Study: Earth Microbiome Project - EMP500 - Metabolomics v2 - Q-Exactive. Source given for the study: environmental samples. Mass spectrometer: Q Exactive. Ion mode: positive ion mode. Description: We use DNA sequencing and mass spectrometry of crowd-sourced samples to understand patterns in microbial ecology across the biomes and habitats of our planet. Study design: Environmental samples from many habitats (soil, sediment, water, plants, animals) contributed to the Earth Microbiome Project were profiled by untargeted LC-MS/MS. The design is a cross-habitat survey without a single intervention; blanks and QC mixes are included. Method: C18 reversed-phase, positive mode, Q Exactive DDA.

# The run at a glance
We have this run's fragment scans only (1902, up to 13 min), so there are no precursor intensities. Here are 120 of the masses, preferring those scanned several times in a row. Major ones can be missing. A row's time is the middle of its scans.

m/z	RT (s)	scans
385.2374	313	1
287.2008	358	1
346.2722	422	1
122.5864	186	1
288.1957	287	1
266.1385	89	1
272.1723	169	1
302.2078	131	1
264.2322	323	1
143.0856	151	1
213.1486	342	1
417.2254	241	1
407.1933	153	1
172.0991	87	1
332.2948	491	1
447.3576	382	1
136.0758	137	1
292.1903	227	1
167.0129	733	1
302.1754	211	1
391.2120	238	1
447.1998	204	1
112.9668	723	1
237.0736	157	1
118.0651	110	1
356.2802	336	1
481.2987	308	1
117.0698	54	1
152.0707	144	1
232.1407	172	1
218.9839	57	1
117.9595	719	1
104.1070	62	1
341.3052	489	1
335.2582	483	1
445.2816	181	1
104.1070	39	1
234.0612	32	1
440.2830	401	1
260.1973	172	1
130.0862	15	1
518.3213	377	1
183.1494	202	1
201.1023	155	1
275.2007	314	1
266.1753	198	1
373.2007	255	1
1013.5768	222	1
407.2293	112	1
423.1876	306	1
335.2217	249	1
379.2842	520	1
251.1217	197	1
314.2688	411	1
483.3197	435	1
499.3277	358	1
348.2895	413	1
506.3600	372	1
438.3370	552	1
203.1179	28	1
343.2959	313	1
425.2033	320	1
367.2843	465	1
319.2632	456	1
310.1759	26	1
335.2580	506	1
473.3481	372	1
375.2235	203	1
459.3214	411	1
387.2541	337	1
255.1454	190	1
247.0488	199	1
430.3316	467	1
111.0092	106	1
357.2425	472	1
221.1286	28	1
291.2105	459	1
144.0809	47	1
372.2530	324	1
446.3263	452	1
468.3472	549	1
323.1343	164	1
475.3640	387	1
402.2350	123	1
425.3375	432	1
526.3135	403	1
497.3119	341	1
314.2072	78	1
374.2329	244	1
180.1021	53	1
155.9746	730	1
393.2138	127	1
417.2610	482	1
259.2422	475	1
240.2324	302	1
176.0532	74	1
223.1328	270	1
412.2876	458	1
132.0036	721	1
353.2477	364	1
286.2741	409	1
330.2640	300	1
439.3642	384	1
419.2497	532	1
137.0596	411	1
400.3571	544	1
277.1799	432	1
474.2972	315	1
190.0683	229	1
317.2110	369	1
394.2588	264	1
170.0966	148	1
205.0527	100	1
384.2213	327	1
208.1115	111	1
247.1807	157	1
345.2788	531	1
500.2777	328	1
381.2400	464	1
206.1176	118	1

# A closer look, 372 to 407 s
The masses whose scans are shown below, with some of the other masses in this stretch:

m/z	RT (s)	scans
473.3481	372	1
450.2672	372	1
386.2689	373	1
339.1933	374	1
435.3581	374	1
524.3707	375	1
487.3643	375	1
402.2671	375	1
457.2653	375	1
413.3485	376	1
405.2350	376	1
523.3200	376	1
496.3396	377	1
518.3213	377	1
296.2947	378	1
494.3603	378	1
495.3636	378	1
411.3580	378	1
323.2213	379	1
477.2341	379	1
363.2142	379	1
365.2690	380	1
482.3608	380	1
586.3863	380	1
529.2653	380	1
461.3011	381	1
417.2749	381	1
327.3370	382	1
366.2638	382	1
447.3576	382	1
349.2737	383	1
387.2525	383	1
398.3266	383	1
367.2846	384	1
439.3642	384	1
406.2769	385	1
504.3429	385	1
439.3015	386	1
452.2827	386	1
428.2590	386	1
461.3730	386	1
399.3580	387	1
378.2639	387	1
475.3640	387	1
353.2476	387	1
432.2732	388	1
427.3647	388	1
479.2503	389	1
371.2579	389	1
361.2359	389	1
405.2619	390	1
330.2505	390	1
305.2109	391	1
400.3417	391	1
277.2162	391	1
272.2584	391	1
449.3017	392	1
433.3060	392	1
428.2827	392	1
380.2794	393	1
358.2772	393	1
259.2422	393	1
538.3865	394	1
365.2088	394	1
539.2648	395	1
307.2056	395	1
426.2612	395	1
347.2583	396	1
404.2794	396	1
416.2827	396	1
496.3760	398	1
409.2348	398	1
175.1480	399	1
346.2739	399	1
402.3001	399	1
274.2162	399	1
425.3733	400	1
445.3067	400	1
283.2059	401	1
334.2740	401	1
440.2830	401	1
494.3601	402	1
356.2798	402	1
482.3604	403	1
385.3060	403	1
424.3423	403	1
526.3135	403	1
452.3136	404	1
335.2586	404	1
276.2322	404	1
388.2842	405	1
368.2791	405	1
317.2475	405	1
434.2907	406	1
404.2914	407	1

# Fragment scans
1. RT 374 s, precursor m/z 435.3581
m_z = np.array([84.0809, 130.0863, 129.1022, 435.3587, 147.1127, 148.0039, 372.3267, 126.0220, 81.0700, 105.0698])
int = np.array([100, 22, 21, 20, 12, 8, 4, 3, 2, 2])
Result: Ion C26H47N2O3+, likely [M+H]+ of C26H46N2O3; structure open. Estimated probability 0.98. Likely class: Carboxylic acids and derivatives.
Peaks: 84.0809 C5H10N+ | 129.1022 C6H13N2O+ | 130.0863 C6H12NO2+ | 147.1127 C6H15N2O2+ | 435.3587 C26H47N2O3+ precursor

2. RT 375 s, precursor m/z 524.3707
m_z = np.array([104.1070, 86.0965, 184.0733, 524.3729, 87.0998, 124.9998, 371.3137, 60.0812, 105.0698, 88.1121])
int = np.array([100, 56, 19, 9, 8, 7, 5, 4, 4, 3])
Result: [M+H]+ of C26H54NO7P. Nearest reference: LPC 18:0; the fit is partial. Class: lysophosphatidylcholine.
Peaks: 86.0965 C5H12N+ | 104.1070 C5H14NO+ | 124.9998 C2H6O4P+ | 184.0733 C5H15NO4P+ | 524.3729 C26H55NO7P+ precursor

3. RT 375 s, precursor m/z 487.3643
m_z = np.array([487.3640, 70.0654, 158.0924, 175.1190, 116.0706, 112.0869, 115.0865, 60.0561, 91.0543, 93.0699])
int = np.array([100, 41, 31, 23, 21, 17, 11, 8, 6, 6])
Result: Ion C28H47N4O3+, likely [M+H]+ of C28H46N4O3; structure open. Estimated probability 0.93. Likely class: Carboxylic acids and derivatives.
Peaks: 70.0654 C4H8N+ | 91.0543 C7H7+ | 93.0699 C7H9+ | 112.0869 C5H10N3+ | 115.0865 C5H11N2O+ | 116.0706 C5H10NO2+ | 158.0924 C6H12N3O2+ | 175.1190 C6H15N4O2+ | 487.3640 C28H47N4O3+ precursor

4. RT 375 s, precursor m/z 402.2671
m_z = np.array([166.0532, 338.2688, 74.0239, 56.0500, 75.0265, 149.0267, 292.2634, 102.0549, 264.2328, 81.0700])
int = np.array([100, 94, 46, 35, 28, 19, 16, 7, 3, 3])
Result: Ion C21H40NO4S+, likely [M+H]+ of C21H39NO4S; structure open. Estimated probability 0.97. Likely class: Carboxylic acids and derivatives.
Peaks: 56.0500 C3H6N+ | 74.0239 C2H4NO2+ | 75.0265 C3H7S+ | 102.0549 C4H8NO2+ | 149.0267 C5H9O3S+ | 166.0532 C5H12NO3S+ | 292.2634 C19H34NO+ | 338.2688 C20H36NO3+

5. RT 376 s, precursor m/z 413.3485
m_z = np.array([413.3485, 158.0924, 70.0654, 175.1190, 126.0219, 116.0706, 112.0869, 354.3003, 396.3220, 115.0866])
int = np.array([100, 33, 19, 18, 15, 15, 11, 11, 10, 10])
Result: [M+H]+ of C16:0 N-Acyl Arginine (C22H44N4O3); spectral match. CCCCCCCCCCCCCCCC(=O)NC(CCCNC(=N)N)C(=O)O Chain, branch and double-bond positions are not determined.
Peaks: 70.0654 C4H8N+ | 112.0869 C5H10N3+ | 115.0866 C5H11N2O+ | 116.0706 C5H10NO2+ | 158.0924 C6H12N3O2+ | 175.1190 C6H15N4O2+ | 354.3003 C21H40NO3+ | 396.3220 C22H42N3O3+ | 413.3485 C22H45N4O3+ precursor

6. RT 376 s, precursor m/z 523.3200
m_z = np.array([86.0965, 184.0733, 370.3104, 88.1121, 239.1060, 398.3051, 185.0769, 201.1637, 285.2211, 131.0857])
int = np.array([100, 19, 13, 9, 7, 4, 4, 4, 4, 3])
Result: Tentative formulas, best first: C28H47N2O5S+, score 0.80. Assuming C28H47N2O5S+: assigned product ions: 398.3051 C26H40NO2+, 370.3104 C25H40NO+, 88.1121 C5H14N+, 86.0965 C5H12N+. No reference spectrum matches.

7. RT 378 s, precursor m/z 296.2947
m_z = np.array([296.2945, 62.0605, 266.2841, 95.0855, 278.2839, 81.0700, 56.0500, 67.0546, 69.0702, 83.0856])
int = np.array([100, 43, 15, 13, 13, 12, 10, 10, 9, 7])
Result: Composition C19H38NO+; not identified further. Estimated probability 1.00.
Peaks: 56.0500 C3H6N+ | 62.0605 C2H8NO+ | 67.0546 C5H7+ | 69.0702 C5H9+ | 81.0700 C6H9+ | 83.0856 C6H11+ | 95.0855 C7H11+ | 266.2841 C18H36N+ | 278.2839 C19H36N+ | 296.2945 C19H38NO+ precursor

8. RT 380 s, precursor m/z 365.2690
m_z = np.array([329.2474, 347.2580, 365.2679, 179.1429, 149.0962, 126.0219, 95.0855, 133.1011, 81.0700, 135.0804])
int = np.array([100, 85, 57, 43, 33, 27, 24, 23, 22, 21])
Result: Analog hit: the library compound | CC1=C(CCC(C)CC(=O)O)C2(C)CCCC(C)(C)C2C(=O)C1 | [M+H]+ | delta +44.0262 | +C2H4O. That gives C22H36O4 ([M+H]+). Treat the relationship as a lead only.
Peaks: 81.0700 C6H9+ | 95.0855 C7H11+ | 133.1011 C10H13+ | 135.0804 C9H11O+ | 149.0962 C10H13O+ | 179.1429 C12H19O+ | 329.2474 C22H33O2+ | 347.2580 C22H35O3+ | 365.2679 C22H37O4+ precursor

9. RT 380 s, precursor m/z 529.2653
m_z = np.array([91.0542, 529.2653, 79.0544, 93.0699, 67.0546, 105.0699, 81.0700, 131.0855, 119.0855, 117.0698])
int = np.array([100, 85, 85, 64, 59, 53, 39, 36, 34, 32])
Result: Best ion formula, uncertain: C26H41O11+. The call may need more than this one scan. Estimated probability 0.62.
Peaks: 67.0546 C5H7+ | 79.0544 C6H7+ | 81.0700 C6H9+ | 91.0542 C7H7+ | 93.0699 C7H9+ | 105.0699 C8H9+ | 117.0698 C9H9+ | 119.0855 C9H11+ | 131.0855 C10H11+ | 529.2653 C26H41O11+ precursor

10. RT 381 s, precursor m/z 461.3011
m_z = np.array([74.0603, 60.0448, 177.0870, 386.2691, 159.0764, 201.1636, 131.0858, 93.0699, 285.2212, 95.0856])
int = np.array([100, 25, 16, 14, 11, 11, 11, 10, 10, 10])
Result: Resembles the [M+H]+ spectrum of FA 20:5 amide of threonine (m/z 404.2795); the precursor differs by +C2H3NO. That gives C26H40N2O5 ([M+H]+). Treat the relationship as a lead only.
Peaks: 74.0603 C3H8NO+ | 93.0699 C7H9+ | 95.0856 C7H11+ | 131.0858 C10H11+ | 159.0764 C6H11N2O3+ | 177.0870 C6H13N2O4+ | 201.1636 C15H21+

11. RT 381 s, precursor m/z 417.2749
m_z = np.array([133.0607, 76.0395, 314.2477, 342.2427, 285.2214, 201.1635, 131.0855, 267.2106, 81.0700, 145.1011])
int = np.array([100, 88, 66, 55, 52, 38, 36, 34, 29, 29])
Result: Ion C24H37N2O4+, likely [M+H]+ of C24H36N2O4; structure open. Estimated probability 0.91. Likely class: Carboxylic acids and derivatives.
Peaks: 76.0395 C2H6NO2+ | 81.0700 C6H9+ | 131.0855 C10H11+ | 133.0607 C4H9N2O3+ | 145.1011 C11H13+ | 201.1635 C15H21+ | 267.2106 C20H27+ | 285.2214 C20H29O+ | 314.2477 C21H32NO+ | 342.2427 C22H32NO2+

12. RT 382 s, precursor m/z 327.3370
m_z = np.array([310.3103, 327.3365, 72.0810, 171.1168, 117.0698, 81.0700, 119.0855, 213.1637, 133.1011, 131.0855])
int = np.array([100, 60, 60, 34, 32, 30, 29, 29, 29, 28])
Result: Level 3: related to the [M+H]+ ion of a known compound, CCCCCCCCCCCCCC(=O)NCCCCN, with +C2H4 (+28.0313 Da). Likely C20H42N2O, observed as [M+H]+. Most simply C2H4 more (chain two carbons longer, or two methyls), position undetermined. Treat the relationship as a lead only.
Peaks: 72.0810 C4H10N+ | 81.0700 C6H9+ | 119.0855 C9H11+ | 133.1011 C10H13+ | 310.3103 C20H40NO+ | 327.3365 C20H43N2O+ precursor

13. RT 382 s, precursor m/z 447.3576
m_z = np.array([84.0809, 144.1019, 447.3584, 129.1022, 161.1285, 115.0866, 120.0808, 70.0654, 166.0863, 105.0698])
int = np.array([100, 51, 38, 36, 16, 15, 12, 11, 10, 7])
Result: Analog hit: FA 20:4 amide of lysine | [M+H]+ | delta +14.0157 | +CH2. Ion C27H47N2O3+, neutral C27H46N2O3. Suggests one more CH2 (methylated form or homolog). The link is tentative.
Peaks: 70.0654 C4H8N+ | 84.0809 C5H10N+ | 105.0698 C8H9+ | 129.1022 C6H13N2O+ | 144.1019 C7H14NO2+ | 161.1285 C7H17N2O2+ | 447.3584 C27H47N2O3+ precursor

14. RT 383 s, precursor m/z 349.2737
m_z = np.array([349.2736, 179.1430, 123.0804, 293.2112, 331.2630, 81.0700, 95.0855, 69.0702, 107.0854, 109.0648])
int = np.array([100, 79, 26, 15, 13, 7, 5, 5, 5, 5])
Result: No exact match. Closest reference: FA 18:3;O ([M+H]+ 295.2268), shifted by +54.0470 (+C4H6). Formula C22H36O3, [M+H]+. Treat the relationship as a lead only.
Peaks: 69.0702 C5H9+ | 81.0700 C6H9+ | 95.0855 C7H11+ | 107.0854 C8H11+ | 109.0648 C7H9O+ | 179.1430 C12H19O+ | 331.2630 C22H35O2+ | 349.2736 C22H37O3+ precursor

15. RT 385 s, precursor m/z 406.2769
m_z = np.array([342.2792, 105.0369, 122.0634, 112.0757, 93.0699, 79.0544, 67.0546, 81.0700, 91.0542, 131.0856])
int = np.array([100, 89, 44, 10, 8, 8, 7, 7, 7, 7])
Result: Best ion formula, uncertain: C24H40NO2S+. Estimated probability 0.66.
Peaks: 67.0546 C5H7+ | 79.0544 C6H7+ | 81.0700 C6H9+ | 91.0542 C7H7+ | 93.0699 C7H9+ | 105.0369 C4H9OS+ | 112.0757 C6H10NO+ | 122.0634 C4H12NOS+ | 131.0856 C10H11+ | 342.2792 C23H36NO+

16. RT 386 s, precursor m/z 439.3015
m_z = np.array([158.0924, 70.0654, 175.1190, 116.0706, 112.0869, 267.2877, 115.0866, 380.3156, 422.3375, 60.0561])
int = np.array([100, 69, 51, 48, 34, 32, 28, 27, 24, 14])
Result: Composition C21H45NO6P+; not identified further. What was isolated is the M+1 isotope of that ion.

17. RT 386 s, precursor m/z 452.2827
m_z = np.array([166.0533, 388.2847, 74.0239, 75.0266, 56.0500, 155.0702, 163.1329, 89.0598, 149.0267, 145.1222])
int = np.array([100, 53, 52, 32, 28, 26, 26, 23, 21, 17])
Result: Ion C25H42NO4S+, likely [M+H]+ of C25H41NO4S; structure open. Estimated probability 0.94. Likely class: Carboxylic acids and derivatives.
Peaks: 56.0500 C3H6N+ | 74.0239 C2H4NO2+ | 75.0266 C3H7S+ | 145.1222 C8H17O2+ | 149.0267 C5H9O3S+ | 155.0702 C8H11O3+ | 163.1329 C8H19O3+ | 166.0533 C5H12NO3S+ | 388.2847 C24H38NO3+

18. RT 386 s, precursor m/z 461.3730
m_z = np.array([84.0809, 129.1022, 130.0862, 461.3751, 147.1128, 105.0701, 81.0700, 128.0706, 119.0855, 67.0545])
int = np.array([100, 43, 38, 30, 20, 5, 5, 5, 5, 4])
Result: Level 3: C28H48N2O3 | [M+H]+ | FA 22:4 amide of lysine or isomer. The chain is known only by its carbons and double bonds. Belongs to N-acyl amide.
Peaks: 81.0700 C6H9+ | 84.0809 C5H10N+ | 105.0701 C8H9+ | 119.0855 C9H11+ | 128.0706 C6H10NO2+ | 129.1022 C6H13N2O+ | 130.0862 C6H12NO2+ | 147.1128 C6H15N2O2+ | 461.3751 C28H49N2O3+ precursor

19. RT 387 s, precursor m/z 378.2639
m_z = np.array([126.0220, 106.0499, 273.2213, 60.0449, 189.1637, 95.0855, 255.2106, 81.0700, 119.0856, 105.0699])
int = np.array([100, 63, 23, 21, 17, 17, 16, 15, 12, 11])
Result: Low-mass fragments fit 119.0856 C9H11+, 106.0499 C3H8NO3+, 105.0699 C8H9+, 95.0855 C7H11+, 81.0700 C6H9+, 60.0449 C2H6NO+. No formula scored well. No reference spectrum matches.

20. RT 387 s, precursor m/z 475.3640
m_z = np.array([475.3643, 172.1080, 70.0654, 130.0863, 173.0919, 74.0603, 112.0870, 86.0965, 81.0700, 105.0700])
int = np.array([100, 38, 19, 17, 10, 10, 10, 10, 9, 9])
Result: Ion C27H47N4O3+, likely [M+H]+ of C27H46N4O3; structure open. Estimated probability 0.84.
Peaks: 70.0654 C4H8N+ | 74.0603 C3H8NO+ | 81.0700 C6H9+ | 86.0965 C5H12N+ | 105.0700 C8H9+ | 112.0870 C5H10N3+ | 130.0863 C6H12NO2+ | 172.1080 C7H14N3O2+ | 173.0919 C7H13N2O3+ | 475.3643 C27H47N4O3+ precursor

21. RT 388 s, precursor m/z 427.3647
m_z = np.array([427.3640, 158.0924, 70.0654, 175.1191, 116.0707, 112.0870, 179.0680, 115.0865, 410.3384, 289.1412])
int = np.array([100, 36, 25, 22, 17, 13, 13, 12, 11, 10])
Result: [M+H]+ of C23H46N4O3; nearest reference C(CCCC)CCCCCCCCCCCC(=O)NC(CCCNC(=N)N)C(=O)O, or a close isomer. Chain isomers are possible.
Peaks: 70.0654 C4H8N+ | 112.0870 C5H10N3+ | 115.0865 C5H11N2O+ | 116.0707 C5H10NO2+ | 158.0924 C6H12N3O2+ | 175.1191 C6H15N4O2+ | 410.3384 C23H44N3O3+ | 427.3640 C23H47N4O3+ precursor

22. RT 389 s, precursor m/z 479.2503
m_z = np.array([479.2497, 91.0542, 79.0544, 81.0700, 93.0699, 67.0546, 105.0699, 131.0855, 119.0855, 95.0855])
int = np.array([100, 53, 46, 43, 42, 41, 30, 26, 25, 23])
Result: Low-mass fragments fit 131.0855 C10H11+, 119.0855 C9H11+, 105.0699 C8H9+, 95.0855 C7H11+, 93.0699 C7H9+, 91.0542 C7H7+, 81.0700 C6H9+, 79.0544 C6H7+, 67.0546 C5H7+. Tentative formulas, best first: C23H35N4O7+, score 0.34. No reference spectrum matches.

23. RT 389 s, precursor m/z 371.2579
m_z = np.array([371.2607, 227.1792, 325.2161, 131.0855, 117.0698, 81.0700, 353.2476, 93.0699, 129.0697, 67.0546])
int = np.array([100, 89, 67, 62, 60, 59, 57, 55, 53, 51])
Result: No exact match. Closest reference: FA 20:5;O ([M+H-H2O]+ 301.2162), shifted by +70.0419 (+C4H6O). That gives C24H35O3+. The link is tentative.
Peaks: 67.0546 C5H7+ | 81.0700 C6H9+ | 93.0699 C7H9+ | 117.0698 C9H9+ | 129.0697 C10H9+ | 131.0855 C10H11+ | 325.2161 C22H29O2+ | 353.2476 C24H33O2+ | 371.2607 C24H35O3+ precursor

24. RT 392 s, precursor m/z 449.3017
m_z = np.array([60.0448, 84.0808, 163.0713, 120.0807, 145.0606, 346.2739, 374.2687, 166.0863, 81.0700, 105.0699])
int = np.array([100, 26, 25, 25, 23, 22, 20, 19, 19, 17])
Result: Best ion formula, uncertain: C25H41N2O5+. Estimated probability 0.84.
Peaks: 60.0448 C2H6NO+ | 81.0700 C6H9+ | 84.0808 C5H10N+ | 105.0699 C8H9+ | 120.0807 C8H10N+ | 145.0606 C5H9N2O3+ | 163.0713 C5H11N2O4+ | 166.0863 C9H12NO2+ | 346.2739 C22H36NO2+ | 374.2687 C23H36NO3+

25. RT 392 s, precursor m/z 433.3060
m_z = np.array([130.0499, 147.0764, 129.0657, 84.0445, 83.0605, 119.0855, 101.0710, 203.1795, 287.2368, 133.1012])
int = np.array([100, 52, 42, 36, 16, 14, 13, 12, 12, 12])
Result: Ion C25H41N2O4+, likely [M+H]+ of C25H40N2O4; structure open. Estimated probability 0.93. Likely class: Carboxylic acids and derivatives.
Peaks: 83.0605 C4H7N2+ | 84.0445 C4H6NO+ | 101.0710 C4H9N2O+ | 119.0855 C9H11+ | 129.0657 C5H9N2O2+ | 130.0499 C5H8NO3+ | 133.1012 C10H13+ | 147.0764 C5H11N2O3+ | 203.1795 C15H23+ | 287.2368 C20H31O+

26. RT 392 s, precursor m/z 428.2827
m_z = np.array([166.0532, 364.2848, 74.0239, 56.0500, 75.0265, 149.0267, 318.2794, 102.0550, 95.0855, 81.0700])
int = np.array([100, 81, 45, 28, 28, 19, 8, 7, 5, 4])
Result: Ion C23H42NO4S+, likely [M+H]+ of C23H41NO4S; structure open. Estimated probability 0.97. Likely class: Carboxylic acids and derivatives.
Peaks: 56.0500 C3H6N+ | 74.0239 C2H4NO2+ | 75.0265 C3H7S+ | 81.0700 C6H9+ | 95.0855 C7H11+ | 102.0550 C4H8NO2+ | 149.0267 C5H9O3S+ | 166.0532 C5H12NO3S+ | 318.2794 C21H36NO+ | 364.2848 C22H38NO3+

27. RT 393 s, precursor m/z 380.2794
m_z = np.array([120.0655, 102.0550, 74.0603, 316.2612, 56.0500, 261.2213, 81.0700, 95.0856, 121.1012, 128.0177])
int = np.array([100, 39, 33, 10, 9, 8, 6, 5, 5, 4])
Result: Ion C22H38NO4+, likely [M+H]+ of C22H37NO4; structure open. Estimated probability 0.96. Likely class: Carboxylic acids and derivatives.
Peaks: 56.0500 C3H6N+ | 74.0603 C3H8NO+ | 81.0700 C6H9+ | 95.0856 C7H11+ | 102.0550 C4H8NO2+ | 120.0655 C4H10NO3+ | 121.1012 C9H13+ | 261.2213 C18H29O+

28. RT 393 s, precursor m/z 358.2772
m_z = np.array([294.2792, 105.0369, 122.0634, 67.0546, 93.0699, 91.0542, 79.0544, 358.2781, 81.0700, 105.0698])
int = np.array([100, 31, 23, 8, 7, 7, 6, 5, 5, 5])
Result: Best ion formula, uncertain: C20H40NO2S+. Estimated probability 0.64.
Peaks: 67.0546 C5H7+ | 79.0544 C6H7+ | 81.0700 C6H9+ | 91.0542 C7H7+ | 93.0699 C7H9+ | 105.0369 C4H9OS+ | 105.0698 C8H9+ | 122.0634 C4H12NOS+ | 294.2792 C19H36NO+ | 358.2781 C20H40NO2S+ precursor
Structure candidates for C20H39NO2S [M+H]+, most likely first: CCCCCCC=CCCCCCCCC(=O)NCCCS(C)=O (in silico): 0.12 | other: 0.88

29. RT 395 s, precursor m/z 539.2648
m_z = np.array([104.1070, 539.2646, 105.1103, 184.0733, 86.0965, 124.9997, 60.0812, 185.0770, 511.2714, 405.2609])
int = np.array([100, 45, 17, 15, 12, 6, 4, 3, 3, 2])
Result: Low-mass fragments fit 104.1070 C5H14NO+, 86.0965 C5H12N+. No formula scored well. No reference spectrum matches.

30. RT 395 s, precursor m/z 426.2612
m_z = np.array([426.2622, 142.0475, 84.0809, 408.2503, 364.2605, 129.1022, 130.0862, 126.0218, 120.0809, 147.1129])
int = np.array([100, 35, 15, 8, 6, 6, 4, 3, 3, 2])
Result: Best ion formula, uncertain: C24H37NNaO4+. Estimated probability 0.52.
Peaks: 84.0809 C5H10N+ | 120.0809 C8H10N+ | 130.0862 C6H12NO2+ | 142.0475 C4H9NNaO3+ | 364.2605 C23H35NNaO+ | 408.2503 C24H35NNaO3+ | 426.2622 C24H37NNaO4+ precursor

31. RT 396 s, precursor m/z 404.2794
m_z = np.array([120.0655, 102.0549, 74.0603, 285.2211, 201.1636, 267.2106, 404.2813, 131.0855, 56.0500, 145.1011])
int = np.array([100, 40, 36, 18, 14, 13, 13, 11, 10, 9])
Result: Level 3: C24H37NO4 | [M+H]+ | FA 20:5 amide of threonine or isomer. The chain is known only by its carbons and double bonds. Belongs to N-acyl amide.
Peaks: 102.0549 C4H8NO2+ | 120.0655 C4H10NO3+ | 131.0855 C10H11+ | 145.1011 C11H13+ | 201.1636 C15H21+ | 267.2106 C20H27+ | 285.2211 C20H29O+ | 404.2813 C24H38NO4+ precursor

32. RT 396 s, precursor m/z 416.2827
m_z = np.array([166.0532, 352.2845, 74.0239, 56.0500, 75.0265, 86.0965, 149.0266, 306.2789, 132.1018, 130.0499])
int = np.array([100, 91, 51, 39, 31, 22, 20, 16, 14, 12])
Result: Ion C22H42NO4S+, likely [M+H]+ of C22H41NO4S; structure open. Estimated probability 0.93. Likely class: Carboxylic acids and derivatives.
Peaks: 56.0500 C3H6N+ | 74.0239 C2H4NO2+ | 75.0265 C3H7S+ | 86.0965 C5H12N+ | 130.0499 C5H8NO3+ | 132.1018 C6H14NO2+ | 149.0266 C5H9O3S+ | 166.0532 C5H12NO3S+ | 306.2789 C20H36NO+ | 352.2845 C21H38NO3+

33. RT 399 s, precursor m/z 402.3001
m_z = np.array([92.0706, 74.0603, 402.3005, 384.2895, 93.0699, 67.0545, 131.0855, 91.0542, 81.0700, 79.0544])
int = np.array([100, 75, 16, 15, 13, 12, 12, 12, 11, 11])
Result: Composition C25H40NO3+; not identified further. Estimated probability 1.00.
Peaks: 67.0545 C5H7+ | 74.0603 C3H8NO+ | 79.0544 C6H7+ | 81.0700 C6H9+ | 91.0542 C7H7+ | 92.0706 C3H10NO2+ | 93.0699 C7H9+ | 131.0855 C10H11+ | 384.2895 C25H38NO2+ | 402.3005 C25H40NO3+ precursor

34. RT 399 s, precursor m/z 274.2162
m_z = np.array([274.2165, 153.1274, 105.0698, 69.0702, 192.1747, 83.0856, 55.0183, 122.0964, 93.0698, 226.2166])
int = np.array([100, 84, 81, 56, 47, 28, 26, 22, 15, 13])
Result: FA 10:1 amide of phenethylamine, C18H27NO, [M+H]+ (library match). Belongs to N-acyl amide.
Peaks: 55.0183 C3H3O+ | 69.0702 C5H9+ | 83.0856 C6H11+ | 93.0698 C7H9+ | 105.0698 C8H9+ | 122.0964 C8H12N+ | 153.1274 C10H17O+ | 192.1747 C13H22N+ | 274.2165 C18H28NO+ precursor

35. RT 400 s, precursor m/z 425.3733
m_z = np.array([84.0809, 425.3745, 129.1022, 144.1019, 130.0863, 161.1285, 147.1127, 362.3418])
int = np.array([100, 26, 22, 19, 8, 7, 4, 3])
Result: Ion C25H49N2O3+, likely [M+H]+ of C25H48N2O3; structure open. Estimated probability 0.95. Likely class: Carboxylic acids and derivatives.
Peaks: 84.0809 C5H10N+ | 129.1022 C6H13N2O+ | 130.0863 C6H12NO2+ | 144.1019 C7H14NO2+ | 161.1285 C7H17N2O2+ | 425.3745 C25H49N2O3+ precursor

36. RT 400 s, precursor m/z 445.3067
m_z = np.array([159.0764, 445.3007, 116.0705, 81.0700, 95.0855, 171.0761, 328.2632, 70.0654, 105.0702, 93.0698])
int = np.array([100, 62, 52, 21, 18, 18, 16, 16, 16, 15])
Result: Low-mass fragments fit 171.0761 C7H11N2O3+, 159.0764 C6H11N2O3+, 116.0705 C5H10NO2+, 105.0702 C8H9+, 95.0855 C7H11+, 93.0698 C7H9+, 81.0700 C6H9+, 70.0654 C4H8N+. Tentative formulas, best first: C26H41N2O4+, score 0.49. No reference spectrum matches. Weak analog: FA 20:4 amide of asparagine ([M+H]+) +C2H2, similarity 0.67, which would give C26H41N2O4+.

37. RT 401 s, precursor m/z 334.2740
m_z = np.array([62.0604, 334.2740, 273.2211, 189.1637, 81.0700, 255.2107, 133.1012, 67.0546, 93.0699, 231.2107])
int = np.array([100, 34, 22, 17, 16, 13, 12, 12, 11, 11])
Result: Lipid: NAE 19:4 (C21H35NO2, [M+H]+).
Peaks: 62.0604 C2H8NO+ | 67.0546 C5H7+ | 81.0700 C6H9+ | 93.0699 C7H9+ | 133.1012 C10H13+ | 189.1637 C14H21+ | 231.2107 C17H27+ | 255.2107 C19H27+ | 273.2211 C19H29O+ | 334.2740 C21H36NO2+ precursor

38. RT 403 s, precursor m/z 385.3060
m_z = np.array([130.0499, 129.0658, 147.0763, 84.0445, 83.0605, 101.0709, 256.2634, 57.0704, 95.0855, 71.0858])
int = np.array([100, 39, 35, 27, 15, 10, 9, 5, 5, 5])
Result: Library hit: Gln-C16:0; C21H40N2O4; [M+H]+; CCCCCCCCCCCCCCCC(=O)NC(CCC(N)=O)C(=O)O. The spectrum does not place double bonds or branches.
Peaks: 83.0605 C4H7N2+ | 84.0445 C4H6NO+ | 95.0855 C7H11+ | 101.0709 C4H9N2O+ | 129.0658 C5H9N2O2+ | 130.0499 C5H8NO3+ | 147.0763 C5H11N2O3+ | 256.2634 C16H34NO+

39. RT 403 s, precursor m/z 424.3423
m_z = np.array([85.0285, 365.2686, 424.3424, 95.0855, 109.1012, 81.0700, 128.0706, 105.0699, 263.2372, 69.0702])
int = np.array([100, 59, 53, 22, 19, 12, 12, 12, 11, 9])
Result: Level 3: CAR 18:2 | C25H45NO4 | [M+H]+. Double-bond position and branching are not determined.
Peaks: 69.0702 C5H9+ | 81.0700 C6H9+ | 85.0285 C4H5O2+ | 95.0855 C7H11+ | 105.0699 C8H9+ | 109.1012 C8H13+ | 128.0706 C6H10NO2+ | 263.2372 C18H31O+ | 365.2686 C22H37O4+ | 424.3424 C25H46NO4+ precursor

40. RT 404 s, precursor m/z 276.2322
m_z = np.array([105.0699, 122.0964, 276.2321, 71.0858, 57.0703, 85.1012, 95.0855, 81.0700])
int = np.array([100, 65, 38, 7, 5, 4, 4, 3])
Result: [M+H]+ of phenylethylamide 275 (C18H29NO); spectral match. CCCCCCCCCC(=O)NCCc1ccccc1 A positional isomer or stereoisomer could give the same spectrum. Class: Lipids and lipid-like molecules > Fatty Acyls.
Peaks: 57.0703 C4H9+ | 71.0858 C5H11+ | 81.0700 C6H9+ | 85.1012 C6H13+ | 95.0855 C7H11+ | 105.0699 C8H9+ | 122.0964 C8H12N+ | 276.2321 C18H30NO+ precursor

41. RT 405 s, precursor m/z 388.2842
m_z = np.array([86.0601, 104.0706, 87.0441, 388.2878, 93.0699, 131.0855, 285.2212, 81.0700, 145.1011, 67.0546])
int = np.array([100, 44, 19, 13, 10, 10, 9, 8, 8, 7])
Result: Ion C24H38NO3+, likely [M+H]+ of C24H37NO3; structure open. Estimated probability 0.91. Likely class: Carboxylic acids and derivatives.
Peaks: 67.0546 C5H7+ | 81.0700 C6H9+ | 86.0601 C4H8NO+ | 87.0441 C4H7O2+ | 93.0699 C7H9+ | 104.0706 C4H10NO2+ | 131.0855 C10H11+ | 145.1011 C11H13+ | 285.2212 C20H29O+ | 388.2878 C24H38NO3+ precursor

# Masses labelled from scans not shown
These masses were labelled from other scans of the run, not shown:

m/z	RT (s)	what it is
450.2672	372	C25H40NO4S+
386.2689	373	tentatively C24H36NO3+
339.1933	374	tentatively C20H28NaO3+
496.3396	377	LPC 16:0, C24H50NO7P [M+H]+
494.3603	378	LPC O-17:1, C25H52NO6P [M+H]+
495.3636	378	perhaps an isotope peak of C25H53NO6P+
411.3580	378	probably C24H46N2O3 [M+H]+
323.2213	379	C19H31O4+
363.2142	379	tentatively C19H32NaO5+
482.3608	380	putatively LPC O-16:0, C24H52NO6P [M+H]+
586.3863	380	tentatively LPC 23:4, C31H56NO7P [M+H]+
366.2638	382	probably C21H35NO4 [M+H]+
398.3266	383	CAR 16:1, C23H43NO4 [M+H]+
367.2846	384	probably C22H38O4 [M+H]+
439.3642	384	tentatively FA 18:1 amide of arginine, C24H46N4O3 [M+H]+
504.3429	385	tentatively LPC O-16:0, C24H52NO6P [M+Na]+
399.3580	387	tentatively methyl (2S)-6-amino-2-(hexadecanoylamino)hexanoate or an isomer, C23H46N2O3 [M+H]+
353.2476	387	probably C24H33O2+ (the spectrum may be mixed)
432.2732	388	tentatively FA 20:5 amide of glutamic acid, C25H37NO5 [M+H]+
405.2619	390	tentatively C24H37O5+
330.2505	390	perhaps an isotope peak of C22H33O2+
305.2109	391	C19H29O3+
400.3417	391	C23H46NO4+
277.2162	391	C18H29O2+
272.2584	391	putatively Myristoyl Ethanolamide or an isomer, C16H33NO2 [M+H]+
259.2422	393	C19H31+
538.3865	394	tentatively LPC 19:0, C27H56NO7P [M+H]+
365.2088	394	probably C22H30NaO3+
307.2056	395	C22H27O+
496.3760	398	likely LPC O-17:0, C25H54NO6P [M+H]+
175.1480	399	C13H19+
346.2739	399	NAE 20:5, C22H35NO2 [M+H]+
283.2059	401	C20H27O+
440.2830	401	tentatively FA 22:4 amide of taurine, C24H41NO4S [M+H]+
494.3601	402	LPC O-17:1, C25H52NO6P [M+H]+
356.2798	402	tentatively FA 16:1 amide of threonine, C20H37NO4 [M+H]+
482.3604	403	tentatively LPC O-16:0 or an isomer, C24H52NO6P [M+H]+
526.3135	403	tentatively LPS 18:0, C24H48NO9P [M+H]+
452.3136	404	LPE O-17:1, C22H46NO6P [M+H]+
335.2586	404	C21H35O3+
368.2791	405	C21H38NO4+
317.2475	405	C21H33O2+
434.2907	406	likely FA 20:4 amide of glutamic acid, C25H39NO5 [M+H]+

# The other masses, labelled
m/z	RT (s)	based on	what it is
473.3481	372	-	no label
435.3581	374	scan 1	probably C26H46N2O3 [M+H]+
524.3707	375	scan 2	tentatively LPC 18:0 or an isomer, C26H54NO7P [M+H]+
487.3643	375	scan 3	probably C28H46N4O3 [M+H]+
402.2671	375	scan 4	probably C21H39NO4S [M+H]+
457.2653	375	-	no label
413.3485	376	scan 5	putatively C16:0 N-Acyl Arginine or an isomer, C22H44N4O3 [M+H]+
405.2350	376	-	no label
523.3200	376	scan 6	no label
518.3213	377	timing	probably [M+Na]+ of the molecule that gives 496.3396 (LPC 16:0)
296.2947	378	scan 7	C19H38NO+
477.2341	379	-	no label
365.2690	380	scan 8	probably C22H36O4 [M+H]+
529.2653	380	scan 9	tentatively C26H41O11+
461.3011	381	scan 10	probably C26H40N2O5 [M+H]+
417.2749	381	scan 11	probably C24H36N2O4 [M+H]+
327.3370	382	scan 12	probably C20H42N2O [M+H]+
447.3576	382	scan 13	probably C27H46N2O3 [M+H]+
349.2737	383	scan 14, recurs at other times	probably C22H36O3 [M+H]+ (perhaps background, or a peak's tail)
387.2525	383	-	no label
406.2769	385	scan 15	tentatively C24H40NO2S+
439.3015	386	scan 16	perhaps an isotope peak of C21H45NO6P+
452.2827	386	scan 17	probably C25H41NO4S [M+H]+
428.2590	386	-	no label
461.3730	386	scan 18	tentatively FA 22:4 amide of lysine or an isomer, C28H48N2O3 [M+H]+
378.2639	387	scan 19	no label
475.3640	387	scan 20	probably C27H46N4O3 [M+H]+
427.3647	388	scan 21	tentatively CCCCCCCCCCCCCCCCC(=O)NC(CCCNC(=N)N)C(=O)O or an isomer, C23H46N4O3 [M+H]+
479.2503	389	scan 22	no label
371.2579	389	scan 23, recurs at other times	C24H35O3+ (perhaps background, or a peak's tail)
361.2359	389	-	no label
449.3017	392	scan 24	tentatively C25H41N2O5+
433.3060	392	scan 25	probably C25H40N2O4 [M+H]+
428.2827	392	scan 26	probably C23H41NO4S [M+H]+
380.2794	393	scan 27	probably C22H37NO4 [M+H]+
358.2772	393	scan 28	tentatively C20H40NO2S+
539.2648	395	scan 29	no label
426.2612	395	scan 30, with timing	probably [M+Na]+ of the molecule that gives 404.2794 (tentatively FA 20:5 amide of threonine or an isomer)
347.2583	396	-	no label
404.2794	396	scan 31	tentatively FA 20:5 amide of threonine or an isomer, C24H37NO4 [M+H]+
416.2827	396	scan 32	probably C22H41NO4S [M+H]+
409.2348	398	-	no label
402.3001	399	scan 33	C25H40NO3+
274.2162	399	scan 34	putatively FA 10:1 amide of phenethylamine, C18H27NO [M+H]+
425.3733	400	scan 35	probably C25H48N2O3 [M+H]+
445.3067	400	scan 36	no label
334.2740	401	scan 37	NAE 19:4, C21H35NO2 [M+H]+
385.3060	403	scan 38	putatively Gln-C16:0 or an isomer, C21H40N2O4 [M+H]+
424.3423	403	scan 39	CAR 18:2, C25H45NO4 [M+H]+
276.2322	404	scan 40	putatively phenylethylamide 275, C18H29NO [M+H]+
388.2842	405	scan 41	probably C24H37NO3 [M+H]+
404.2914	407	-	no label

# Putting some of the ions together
- At 377 s, 2 masses probably come from one molecule, LPC 16:0 (C24H50NO7P): 496.3396 [M+H]+ and 518.3213 [M+Na]+.
- At 396 s, 2 masses probably come from one molecule, tentatively FA 20:5 amide of threonine or an isomer (C24H37NO4): 404.2794 [M+H]+ and 426.2612 [M+Na]+.